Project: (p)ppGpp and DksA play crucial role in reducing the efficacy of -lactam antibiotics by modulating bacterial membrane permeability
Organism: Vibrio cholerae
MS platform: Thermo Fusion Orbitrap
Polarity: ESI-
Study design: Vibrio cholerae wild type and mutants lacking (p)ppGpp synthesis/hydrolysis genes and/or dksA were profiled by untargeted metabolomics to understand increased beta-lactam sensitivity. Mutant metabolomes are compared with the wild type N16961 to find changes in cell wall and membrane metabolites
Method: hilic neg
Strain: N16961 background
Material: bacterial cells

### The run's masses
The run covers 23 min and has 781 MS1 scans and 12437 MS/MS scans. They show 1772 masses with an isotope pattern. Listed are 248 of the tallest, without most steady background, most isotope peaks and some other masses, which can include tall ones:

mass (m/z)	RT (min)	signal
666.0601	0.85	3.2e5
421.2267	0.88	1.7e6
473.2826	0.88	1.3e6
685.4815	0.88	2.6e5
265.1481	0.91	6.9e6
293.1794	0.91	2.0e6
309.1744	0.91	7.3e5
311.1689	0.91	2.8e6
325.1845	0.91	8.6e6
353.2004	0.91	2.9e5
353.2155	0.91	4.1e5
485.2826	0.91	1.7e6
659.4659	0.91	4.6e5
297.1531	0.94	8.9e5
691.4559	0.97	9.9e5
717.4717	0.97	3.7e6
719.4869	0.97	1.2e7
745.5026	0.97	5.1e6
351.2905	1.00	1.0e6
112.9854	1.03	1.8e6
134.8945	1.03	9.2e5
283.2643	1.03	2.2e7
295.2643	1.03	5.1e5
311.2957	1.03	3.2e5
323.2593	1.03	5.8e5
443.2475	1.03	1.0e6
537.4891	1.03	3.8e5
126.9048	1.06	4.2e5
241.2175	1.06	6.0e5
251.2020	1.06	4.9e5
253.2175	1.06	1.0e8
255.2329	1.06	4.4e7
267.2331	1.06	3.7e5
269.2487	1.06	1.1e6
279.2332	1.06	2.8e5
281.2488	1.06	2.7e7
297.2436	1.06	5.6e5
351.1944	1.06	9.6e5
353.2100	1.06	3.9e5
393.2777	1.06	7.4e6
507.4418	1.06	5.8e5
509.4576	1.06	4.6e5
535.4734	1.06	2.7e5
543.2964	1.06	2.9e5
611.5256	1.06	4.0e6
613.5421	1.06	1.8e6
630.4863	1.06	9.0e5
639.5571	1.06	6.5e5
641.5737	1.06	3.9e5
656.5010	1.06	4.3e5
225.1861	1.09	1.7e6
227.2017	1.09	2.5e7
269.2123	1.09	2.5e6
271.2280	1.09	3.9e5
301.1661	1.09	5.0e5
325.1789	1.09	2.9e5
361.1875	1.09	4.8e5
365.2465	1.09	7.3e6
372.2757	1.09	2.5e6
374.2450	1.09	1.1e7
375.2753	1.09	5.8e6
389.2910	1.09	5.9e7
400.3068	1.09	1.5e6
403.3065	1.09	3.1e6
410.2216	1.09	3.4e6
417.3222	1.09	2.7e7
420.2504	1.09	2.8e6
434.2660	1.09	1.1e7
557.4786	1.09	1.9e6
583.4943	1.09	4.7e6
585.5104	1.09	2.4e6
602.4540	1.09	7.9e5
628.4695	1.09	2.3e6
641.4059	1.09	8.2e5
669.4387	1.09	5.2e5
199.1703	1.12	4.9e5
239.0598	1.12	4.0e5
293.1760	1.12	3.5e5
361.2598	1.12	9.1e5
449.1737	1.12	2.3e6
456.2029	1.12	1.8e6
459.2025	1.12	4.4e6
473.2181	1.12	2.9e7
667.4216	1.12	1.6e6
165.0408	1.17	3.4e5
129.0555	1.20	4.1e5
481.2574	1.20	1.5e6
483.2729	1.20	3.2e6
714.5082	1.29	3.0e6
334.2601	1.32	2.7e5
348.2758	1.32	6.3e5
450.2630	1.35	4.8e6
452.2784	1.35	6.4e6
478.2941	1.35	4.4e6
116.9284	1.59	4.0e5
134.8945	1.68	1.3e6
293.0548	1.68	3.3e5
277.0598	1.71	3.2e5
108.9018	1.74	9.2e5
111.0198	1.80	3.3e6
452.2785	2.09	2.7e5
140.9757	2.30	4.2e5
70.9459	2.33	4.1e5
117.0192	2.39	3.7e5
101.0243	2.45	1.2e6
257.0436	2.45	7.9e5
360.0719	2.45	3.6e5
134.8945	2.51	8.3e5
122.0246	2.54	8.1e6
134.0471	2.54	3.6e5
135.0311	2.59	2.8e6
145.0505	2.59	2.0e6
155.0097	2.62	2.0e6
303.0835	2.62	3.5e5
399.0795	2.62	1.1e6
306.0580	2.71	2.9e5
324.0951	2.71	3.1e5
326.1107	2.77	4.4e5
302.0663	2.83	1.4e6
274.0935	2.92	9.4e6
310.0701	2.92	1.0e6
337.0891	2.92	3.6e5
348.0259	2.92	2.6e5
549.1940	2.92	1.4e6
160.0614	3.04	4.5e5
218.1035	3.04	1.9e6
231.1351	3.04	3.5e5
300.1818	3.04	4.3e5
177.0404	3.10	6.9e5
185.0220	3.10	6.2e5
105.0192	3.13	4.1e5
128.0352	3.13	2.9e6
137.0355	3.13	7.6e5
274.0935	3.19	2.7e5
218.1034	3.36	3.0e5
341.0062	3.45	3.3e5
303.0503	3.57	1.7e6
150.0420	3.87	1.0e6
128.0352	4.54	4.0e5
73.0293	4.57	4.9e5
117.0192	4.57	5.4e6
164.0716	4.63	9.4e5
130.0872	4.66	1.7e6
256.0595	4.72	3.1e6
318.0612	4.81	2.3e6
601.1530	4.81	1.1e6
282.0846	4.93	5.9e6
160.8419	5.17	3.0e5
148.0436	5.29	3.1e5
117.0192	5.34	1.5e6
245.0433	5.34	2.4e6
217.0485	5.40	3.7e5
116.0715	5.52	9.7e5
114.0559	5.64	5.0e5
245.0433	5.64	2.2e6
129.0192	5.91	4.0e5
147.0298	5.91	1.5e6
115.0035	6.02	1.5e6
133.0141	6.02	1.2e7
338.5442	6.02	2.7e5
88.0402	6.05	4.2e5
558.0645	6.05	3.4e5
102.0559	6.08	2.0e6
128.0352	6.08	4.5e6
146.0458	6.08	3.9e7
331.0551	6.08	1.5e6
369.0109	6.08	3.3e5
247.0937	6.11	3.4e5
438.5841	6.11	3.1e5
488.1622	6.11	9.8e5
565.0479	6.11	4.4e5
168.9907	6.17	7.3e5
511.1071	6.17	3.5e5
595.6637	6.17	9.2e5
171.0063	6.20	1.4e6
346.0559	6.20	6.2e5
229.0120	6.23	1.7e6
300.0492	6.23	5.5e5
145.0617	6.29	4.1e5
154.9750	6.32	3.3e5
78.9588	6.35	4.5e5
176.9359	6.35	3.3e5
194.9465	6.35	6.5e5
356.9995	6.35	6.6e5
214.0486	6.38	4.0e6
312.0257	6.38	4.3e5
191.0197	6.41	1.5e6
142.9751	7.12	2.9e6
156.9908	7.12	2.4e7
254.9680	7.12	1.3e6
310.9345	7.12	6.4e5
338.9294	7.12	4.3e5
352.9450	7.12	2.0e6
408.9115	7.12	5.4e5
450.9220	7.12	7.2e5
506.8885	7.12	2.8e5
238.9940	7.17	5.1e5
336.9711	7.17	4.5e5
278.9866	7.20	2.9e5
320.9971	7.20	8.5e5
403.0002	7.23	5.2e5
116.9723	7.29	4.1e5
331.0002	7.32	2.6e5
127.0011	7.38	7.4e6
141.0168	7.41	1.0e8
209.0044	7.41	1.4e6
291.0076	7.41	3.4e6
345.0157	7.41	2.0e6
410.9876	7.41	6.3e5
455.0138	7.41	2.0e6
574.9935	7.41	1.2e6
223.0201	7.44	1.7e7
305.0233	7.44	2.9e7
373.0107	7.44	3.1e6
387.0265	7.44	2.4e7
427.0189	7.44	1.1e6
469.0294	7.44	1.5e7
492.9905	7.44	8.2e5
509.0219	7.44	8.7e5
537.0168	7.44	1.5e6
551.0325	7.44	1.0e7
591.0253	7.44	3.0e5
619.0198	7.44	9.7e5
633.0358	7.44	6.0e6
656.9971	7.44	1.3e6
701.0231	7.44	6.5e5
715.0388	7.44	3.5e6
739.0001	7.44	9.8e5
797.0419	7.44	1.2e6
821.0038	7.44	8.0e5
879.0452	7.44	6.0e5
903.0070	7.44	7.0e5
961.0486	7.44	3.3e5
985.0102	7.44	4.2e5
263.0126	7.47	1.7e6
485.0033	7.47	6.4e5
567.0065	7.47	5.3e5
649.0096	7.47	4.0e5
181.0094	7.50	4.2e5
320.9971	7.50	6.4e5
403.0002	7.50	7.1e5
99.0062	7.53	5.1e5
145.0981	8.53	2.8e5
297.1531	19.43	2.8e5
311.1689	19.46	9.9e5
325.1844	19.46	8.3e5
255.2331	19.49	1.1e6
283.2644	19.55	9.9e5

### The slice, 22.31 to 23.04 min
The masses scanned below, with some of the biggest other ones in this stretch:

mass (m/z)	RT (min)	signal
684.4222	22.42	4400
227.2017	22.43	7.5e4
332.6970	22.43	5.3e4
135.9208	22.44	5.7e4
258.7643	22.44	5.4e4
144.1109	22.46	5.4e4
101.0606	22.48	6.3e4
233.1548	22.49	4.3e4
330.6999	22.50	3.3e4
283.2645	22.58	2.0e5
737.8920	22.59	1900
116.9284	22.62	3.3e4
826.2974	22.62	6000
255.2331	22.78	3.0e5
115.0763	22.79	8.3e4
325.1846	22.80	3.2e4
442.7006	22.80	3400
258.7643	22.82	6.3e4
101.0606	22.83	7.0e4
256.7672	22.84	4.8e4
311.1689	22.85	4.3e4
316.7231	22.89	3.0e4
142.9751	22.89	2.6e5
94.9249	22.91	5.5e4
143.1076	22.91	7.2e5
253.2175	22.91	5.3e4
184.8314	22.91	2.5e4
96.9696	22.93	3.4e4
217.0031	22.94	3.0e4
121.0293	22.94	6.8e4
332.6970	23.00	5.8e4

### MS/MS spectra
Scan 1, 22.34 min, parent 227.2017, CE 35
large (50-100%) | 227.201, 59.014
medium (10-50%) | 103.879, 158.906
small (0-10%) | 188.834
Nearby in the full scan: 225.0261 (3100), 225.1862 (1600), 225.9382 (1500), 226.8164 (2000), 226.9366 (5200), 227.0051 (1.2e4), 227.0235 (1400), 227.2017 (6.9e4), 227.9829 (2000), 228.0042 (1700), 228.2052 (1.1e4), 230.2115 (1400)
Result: C14H27O2-; most likely C14H28O2 as [M-H]-. No structure assigned.
Ranked candidates for C14H28O2 [M-H]-:
- Dodecyl acetate, CCCCCCCCCCCCOC(C)=O (25%)
- dodecan-6-yl acetate, CCCCCCC(CCCCC)OC(C)=O (4%)
- 10-methylundecyl acetate, CC(=O)OCCCCCCCCCC(C)C (3%)
- none of these (68%)
Peaks:
- m/z 59.014 C2H3O2- (loss of C12H24)
- m/z 227.201 C14H27O2- (precursor)

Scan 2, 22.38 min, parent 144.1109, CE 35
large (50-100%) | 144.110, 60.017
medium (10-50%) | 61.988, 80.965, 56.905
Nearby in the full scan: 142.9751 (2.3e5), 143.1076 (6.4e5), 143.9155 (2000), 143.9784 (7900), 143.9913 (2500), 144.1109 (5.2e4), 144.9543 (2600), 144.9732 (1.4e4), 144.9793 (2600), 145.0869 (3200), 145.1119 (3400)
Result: Ion formula probably C8H15O2-. What was isolated is the M+1 isotope of that ion.

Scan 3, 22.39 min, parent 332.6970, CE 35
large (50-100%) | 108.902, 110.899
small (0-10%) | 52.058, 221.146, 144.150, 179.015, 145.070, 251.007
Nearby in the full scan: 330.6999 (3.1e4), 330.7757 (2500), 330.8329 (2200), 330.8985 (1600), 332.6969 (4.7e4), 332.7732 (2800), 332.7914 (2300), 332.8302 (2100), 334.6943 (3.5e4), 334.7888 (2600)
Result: Likely inorganic or metal-containing ion. This scan alone may not settle the call.

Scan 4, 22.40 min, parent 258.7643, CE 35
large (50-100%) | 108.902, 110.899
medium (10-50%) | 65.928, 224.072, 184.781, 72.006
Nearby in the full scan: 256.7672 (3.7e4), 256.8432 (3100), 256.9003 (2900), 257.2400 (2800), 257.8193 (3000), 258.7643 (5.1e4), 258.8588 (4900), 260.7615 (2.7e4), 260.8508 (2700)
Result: Likely inorganic or metal-containing ion.

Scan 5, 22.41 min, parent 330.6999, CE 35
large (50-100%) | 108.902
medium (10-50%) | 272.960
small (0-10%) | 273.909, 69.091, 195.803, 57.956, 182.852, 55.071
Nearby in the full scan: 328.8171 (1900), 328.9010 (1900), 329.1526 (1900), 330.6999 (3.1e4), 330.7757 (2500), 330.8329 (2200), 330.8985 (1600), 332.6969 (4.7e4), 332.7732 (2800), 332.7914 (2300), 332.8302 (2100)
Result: Likely inorganic or metal-containing ion.

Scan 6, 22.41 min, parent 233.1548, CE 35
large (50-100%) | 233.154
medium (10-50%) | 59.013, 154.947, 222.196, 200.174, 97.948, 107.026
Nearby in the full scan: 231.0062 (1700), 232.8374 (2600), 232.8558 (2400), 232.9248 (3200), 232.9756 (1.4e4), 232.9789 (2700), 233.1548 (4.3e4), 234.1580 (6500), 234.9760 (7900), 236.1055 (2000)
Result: Ion formula probably C15H21O2-.

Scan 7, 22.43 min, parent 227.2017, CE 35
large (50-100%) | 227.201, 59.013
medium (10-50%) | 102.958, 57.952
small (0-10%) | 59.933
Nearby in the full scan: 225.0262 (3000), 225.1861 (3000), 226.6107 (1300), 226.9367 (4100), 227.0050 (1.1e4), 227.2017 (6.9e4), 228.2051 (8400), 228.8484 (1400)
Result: C14H27O2-; most likely C14H28O2 as [M-H]-. No structure assigned.
Ranked candidates for C14H28O2 [M-H]-:
- Dodecyl acetate, CCCCCCCCCCCCOC(C)=O (25%)
- dodecan-6-yl acetate, CCCCCCC(CCCCC)OC(C)=O (4%)
- 10-methylundecyl acetate, CC(=O)OCCCCCCCCCC(C)C (3%)
- none of these (68%)
Peaks:
- m/z 59.013 C2H3O2- (loss of C12H24)
- m/z 227.201 C14H27O2- (precursor)

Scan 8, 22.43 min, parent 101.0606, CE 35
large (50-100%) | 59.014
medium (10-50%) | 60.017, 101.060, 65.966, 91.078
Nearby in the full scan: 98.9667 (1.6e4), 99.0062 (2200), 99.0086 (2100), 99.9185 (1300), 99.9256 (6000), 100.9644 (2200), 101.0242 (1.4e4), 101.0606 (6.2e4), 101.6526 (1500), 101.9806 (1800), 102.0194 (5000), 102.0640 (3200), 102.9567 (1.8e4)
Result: Ion formula probably C5H9O2-.
Peaks:
- m/z 59.014 C2H3O2- (loss of C3H6)
- m/z 101.060 C5H9O2- (precursor)

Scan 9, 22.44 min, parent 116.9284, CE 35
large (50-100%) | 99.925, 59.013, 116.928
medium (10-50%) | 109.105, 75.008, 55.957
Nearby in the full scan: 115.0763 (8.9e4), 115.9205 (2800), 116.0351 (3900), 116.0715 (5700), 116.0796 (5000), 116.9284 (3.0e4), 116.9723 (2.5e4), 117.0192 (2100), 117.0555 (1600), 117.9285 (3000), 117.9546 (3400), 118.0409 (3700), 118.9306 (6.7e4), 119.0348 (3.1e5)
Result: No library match. No formula scored well.

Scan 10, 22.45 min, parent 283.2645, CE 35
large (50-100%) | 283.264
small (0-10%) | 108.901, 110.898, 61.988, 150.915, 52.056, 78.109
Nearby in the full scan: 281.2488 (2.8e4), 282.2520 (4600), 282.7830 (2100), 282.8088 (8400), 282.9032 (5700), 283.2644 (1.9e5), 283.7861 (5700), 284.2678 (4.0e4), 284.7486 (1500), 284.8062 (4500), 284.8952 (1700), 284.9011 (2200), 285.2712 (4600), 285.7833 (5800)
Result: Ion formula probably C18H35O2-.

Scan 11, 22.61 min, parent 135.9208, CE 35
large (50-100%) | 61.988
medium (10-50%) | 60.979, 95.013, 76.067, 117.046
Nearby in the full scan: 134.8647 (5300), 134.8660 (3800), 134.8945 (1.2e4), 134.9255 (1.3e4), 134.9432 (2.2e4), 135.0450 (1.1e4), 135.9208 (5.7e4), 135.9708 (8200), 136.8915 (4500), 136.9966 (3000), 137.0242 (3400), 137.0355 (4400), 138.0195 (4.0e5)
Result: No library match. No formula scored well.

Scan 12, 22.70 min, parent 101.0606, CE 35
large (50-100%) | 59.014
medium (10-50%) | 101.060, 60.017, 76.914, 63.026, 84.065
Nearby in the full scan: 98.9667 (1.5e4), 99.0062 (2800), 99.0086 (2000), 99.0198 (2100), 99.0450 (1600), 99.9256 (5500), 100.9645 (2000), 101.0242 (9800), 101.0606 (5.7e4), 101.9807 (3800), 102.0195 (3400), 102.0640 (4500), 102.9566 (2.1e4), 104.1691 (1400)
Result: Composition C5H9O2-; not identified further.
Peaks:
- m/z 59.014 C2H3O2- (loss of C3H6)
- m/z 101.060 C5H9O2- (precursor)

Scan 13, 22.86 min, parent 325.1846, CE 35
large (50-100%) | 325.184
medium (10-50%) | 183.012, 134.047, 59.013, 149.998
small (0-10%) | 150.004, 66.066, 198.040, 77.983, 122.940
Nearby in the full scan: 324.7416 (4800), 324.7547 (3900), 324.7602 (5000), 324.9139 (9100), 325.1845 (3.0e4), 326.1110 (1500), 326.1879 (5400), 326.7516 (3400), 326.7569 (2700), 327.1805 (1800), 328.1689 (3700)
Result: Ion formula probably C18H29O3S-. This scan alone may not settle the call.

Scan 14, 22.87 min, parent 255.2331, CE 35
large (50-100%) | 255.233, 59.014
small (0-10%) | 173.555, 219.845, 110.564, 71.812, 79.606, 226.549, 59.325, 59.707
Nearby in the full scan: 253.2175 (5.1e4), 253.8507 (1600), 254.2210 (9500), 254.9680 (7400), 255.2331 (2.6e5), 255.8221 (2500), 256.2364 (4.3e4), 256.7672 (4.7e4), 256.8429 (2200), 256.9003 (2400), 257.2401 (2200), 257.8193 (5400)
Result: C16H31O2-; most likely C16H32O2 as [M-H]-. No structure assigned.
Ranked candidates for C16H32O2 [M-H]-:
- Palmitic acid, CCCCCCCCCCCCCCCC(=O)O (5%)
- 3,13-dimethyltetradecanoic acid, CC(C)CCCCCCCCCC(C)CC(=O)O (4%)
- 3,7,11-trimethyltridecanoic acid, CCC(C)CCCC(C)CCCC(C)CC(=O)O (4%)
- 3,5-dimethyl-tetradecanoic acid, CCCCCCCCCC(C)CC(C)CC(=O)O (4%)
- none of these (83%)
Peaks:
- m/z 59.014 C2H3O2- (loss of C14H28)
- m/z 255.233 C16H31O2- (precursor)

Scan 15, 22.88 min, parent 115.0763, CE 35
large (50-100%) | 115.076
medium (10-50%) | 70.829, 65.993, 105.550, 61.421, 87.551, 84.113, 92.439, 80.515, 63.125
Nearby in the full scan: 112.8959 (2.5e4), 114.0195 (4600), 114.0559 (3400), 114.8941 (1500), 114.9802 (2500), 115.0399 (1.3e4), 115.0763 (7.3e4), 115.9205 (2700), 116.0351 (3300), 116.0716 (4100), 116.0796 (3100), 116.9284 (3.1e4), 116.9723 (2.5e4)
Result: Ion formula probably C6H11O2-. This scan alone may not settle the call. Much of the strong signal is not assigned to this ion.

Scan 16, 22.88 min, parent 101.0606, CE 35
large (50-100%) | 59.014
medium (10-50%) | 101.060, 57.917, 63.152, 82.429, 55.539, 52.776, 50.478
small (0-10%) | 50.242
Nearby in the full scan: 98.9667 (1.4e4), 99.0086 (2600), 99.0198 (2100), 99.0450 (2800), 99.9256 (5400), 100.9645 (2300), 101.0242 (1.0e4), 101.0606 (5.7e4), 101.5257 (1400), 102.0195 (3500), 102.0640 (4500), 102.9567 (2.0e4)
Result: C5H9O2-; most likely C5H10O2 as [M-H]-. No structure assigned. This scan alone may not settle the call.
Peaks:
- m/z 59.014 C2H3O2- (loss of C3H6)
- m/z 101.060 C5H9O2- (precursor)

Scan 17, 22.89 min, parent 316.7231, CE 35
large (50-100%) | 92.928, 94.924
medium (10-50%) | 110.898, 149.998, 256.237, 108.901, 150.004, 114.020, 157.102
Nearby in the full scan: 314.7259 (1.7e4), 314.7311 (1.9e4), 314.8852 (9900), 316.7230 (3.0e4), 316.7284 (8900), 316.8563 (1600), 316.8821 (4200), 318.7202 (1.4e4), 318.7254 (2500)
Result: Likely inorganic or metal-containing ion.

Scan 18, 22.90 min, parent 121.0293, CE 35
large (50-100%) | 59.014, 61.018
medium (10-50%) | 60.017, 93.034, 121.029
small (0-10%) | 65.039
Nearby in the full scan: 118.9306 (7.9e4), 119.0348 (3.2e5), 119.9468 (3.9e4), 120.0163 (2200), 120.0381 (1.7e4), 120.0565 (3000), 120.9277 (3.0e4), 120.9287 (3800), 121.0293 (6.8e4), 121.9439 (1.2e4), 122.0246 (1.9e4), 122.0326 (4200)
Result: C7H5O2-; most likely C7H6O2 as [M-H]-. No structure assigned.

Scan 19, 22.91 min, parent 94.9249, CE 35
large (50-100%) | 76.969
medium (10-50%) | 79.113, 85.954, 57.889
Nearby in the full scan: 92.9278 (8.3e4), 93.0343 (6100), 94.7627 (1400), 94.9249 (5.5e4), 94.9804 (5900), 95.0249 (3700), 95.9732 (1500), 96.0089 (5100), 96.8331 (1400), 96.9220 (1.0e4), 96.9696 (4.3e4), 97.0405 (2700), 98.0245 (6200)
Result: Likely inorganic or metal-containing ion.

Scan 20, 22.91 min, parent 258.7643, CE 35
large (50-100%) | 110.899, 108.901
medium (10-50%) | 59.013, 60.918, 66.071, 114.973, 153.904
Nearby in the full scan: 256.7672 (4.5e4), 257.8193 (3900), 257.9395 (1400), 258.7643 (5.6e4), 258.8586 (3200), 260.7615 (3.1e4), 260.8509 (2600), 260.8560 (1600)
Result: Likely inorganic or metal-containing ion. This scan alone may not settle the call.

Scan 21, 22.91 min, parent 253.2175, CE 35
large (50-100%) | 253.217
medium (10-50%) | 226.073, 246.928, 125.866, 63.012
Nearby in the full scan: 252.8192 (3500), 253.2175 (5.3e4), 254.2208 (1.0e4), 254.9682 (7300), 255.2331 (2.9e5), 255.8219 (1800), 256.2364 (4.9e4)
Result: Ion formula probably C16H29O2-.

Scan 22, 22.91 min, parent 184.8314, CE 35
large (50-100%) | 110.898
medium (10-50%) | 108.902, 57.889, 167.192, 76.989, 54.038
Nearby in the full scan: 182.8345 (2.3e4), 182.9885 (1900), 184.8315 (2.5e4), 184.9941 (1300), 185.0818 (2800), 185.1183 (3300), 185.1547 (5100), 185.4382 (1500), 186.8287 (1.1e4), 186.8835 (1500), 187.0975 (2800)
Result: Likely inorganic or metal-containing ion. This scan alone may not settle the call.

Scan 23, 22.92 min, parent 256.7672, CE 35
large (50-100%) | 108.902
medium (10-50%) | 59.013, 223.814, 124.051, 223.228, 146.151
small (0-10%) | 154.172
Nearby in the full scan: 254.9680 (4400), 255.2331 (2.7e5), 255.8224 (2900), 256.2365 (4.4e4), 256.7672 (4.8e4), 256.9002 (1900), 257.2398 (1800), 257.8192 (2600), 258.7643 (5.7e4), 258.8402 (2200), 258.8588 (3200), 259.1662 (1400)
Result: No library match. No formula scored well.

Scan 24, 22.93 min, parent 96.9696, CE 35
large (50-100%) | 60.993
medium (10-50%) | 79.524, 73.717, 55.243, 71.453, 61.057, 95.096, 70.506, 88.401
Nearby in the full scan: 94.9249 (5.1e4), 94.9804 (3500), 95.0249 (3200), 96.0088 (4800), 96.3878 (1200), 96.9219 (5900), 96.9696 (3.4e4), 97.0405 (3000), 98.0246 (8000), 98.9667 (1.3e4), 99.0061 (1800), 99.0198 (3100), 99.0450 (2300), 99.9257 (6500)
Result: Ion formula probably CH2ClO3-. This scan alone may not settle the call. Much of the strong signal is not assigned to this ion.

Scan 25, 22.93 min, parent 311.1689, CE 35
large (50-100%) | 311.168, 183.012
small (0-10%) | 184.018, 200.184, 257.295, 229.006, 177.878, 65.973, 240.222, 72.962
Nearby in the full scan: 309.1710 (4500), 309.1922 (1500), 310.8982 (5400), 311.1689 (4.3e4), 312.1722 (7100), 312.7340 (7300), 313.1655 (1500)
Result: Ion formula probably C17H27O3S-.
Ranked candidates for C17H28O3S [M-H]-:
- 4-undecan-3-ylbenzenesulfonic acid, CCCCCCCCC(CC)c1ccc(S(=O)(=O)O)cc1 (22%)
- C11-LAS, CCCCCCC(CCCC)c1ccc(S(=O)(=O)O)cc1 (18%)
- 4-undecylbenzenesulfonic acid, CCCCCCCCCCCc1ccc(S(=O)(=O)O)cc1 (12%)
- 4-undecan-2-ylbenzenesulfonic acid, CCCCCCCCCC(C)c1ccc(S(=O)(=O)O)cc1 (6%)
- none of these (42%)
Peaks:
- m/z 183.012 C8H7O3S- (loss of C9H20)
- m/z 184.018 C8H8O3S-•
- m/z 311.168 C17H27O3S- (precursor)

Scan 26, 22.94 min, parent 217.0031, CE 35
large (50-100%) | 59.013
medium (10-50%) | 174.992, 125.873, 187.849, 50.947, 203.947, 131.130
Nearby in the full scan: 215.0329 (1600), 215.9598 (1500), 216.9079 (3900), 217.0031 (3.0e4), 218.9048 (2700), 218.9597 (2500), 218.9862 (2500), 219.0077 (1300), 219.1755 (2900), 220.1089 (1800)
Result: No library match. No formula scored well. Mass differences fit C2H2O to 174.992.

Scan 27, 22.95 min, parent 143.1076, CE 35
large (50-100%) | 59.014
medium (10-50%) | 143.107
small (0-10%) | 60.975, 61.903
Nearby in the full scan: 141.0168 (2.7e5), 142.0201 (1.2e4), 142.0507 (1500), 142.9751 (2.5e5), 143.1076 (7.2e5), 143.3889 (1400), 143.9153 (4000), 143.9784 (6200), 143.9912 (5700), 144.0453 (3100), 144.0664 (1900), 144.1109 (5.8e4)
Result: C8H15O2-; most likely C8H16O2 as [M-H]-. No structure assigned.
Ranked candidates for C8H16O2 [M-H]-:
- Hexyl acetate, CCCCCCOC(C)=O (25%)
- none of these (75%)
Peaks:
- m/z 59.014 C2H3O2- (loss of C6H12)
- m/z 143.107 C8H15O2- (precursor)

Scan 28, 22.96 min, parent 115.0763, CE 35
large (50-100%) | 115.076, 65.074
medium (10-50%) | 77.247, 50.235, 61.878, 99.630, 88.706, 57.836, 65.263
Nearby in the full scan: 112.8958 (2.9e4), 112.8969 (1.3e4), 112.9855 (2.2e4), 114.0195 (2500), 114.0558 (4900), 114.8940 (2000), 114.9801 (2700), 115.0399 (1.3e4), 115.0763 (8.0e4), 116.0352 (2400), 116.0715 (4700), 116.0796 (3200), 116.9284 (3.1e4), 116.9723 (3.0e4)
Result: Ion formula probably C6H11O2-. This scan alone may not settle the call. Much of the strong signal is not assigned to this ion.

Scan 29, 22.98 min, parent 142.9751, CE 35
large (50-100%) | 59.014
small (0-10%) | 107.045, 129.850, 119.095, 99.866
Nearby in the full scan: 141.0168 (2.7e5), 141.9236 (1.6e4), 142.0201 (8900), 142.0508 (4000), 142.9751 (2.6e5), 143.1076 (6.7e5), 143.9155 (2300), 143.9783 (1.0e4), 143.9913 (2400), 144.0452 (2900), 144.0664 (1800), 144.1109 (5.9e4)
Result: Ion formula probably C2H4ClO5-. Another ion of the same compound would help confirm this. The spectrum may be mixed.

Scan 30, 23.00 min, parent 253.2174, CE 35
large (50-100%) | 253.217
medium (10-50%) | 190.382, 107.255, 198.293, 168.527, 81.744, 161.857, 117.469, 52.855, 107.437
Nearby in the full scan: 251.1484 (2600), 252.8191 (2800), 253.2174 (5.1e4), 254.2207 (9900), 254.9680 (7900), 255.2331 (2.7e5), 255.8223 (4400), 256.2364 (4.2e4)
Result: Ion formula probably C16H29O2-. This scan alone may not settle the call. Much of the strong signal is not assigned to this ion.

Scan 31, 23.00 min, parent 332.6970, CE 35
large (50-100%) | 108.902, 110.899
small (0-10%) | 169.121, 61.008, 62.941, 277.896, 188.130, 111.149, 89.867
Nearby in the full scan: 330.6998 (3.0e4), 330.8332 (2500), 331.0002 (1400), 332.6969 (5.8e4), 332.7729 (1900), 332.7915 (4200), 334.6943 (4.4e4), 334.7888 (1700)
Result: Likely inorganic or metal-containing ion.

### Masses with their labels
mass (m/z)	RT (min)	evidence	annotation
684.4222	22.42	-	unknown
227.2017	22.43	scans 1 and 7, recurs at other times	probably C14H28O2 [M-H]- (perhaps background, or a peak's tail)
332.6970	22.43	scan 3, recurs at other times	probably an inorganic or metal-containing ion (perhaps background, or a peak's tail)
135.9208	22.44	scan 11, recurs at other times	unknown (perhaps background, or a peak's tail)
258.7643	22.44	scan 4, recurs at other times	probably an inorganic or metal-containing ion (perhaps background, or a peak's tail)
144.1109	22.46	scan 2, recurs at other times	perhaps an isotope peak of C8H15O2- (perhaps background, or a peak's tail)
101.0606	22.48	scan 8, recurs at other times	tentatively C5H9O2- (perhaps background, or a peak's tail)
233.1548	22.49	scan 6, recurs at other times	tentatively C15H21O2- (perhaps background, or a peak's tail)
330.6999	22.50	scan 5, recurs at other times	probably an inorganic or metal-containing ion (perhaps background, or a peak's tail)
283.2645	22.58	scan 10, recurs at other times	tentatively C18H35O2- (perhaps background, or a peak's tail)
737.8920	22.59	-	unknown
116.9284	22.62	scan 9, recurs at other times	unknown (perhaps background, or a peak's tail)
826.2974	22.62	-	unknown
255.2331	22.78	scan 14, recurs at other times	probably C16H32O2 [M-H]- (perhaps background, or a peak's tail)
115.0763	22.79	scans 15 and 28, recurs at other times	tentatively C6H11O2- (the spectrum may be mixed) (perhaps background, or a peak's tail)
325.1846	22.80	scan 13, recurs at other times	tentatively C18H29O3S- (perhaps background, or a peak's tail)
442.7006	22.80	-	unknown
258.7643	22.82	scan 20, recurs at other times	probably an inorganic or metal-containing ion (perhaps background, or a peak's tail)
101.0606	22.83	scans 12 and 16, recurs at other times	probably C5H10O2 [M-H]- (perhaps background, or a peak's tail)
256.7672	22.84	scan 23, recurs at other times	unknown (perhaps background, or a peak's tail)
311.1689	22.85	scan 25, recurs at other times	tentatively C17H27O3S- (perhaps background, or a peak's tail)
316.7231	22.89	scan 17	probably an inorganic or metal-containing ion
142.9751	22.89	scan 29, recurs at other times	tentatively C2H4ClO5- (the spectrum may be mixed) (perhaps background, or a peak's tail)
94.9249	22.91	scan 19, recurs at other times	probably an inorganic or metal-containing ion (perhaps background, or a peak's tail)
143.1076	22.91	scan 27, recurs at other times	probably C8H16O2 [M-H]- (perhaps background, or a peak's tail)
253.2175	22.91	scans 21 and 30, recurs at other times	tentatively C16H29O2- (perhaps background, or a peak's tail)
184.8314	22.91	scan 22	probably an inorganic or metal-containing ion
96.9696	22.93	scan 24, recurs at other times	tentatively CH2ClO3- (the spectrum may be mixed) (perhaps background, or a peak's tail)
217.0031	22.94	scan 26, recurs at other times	unknown (perhaps background, or a peak's tail)
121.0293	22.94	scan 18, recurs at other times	probably C7H6O2 [M-H]- (perhaps background, or a peak's tail)
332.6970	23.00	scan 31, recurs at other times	probably an inorganic or metal-containing ion (perhaps background, or a peak's tail)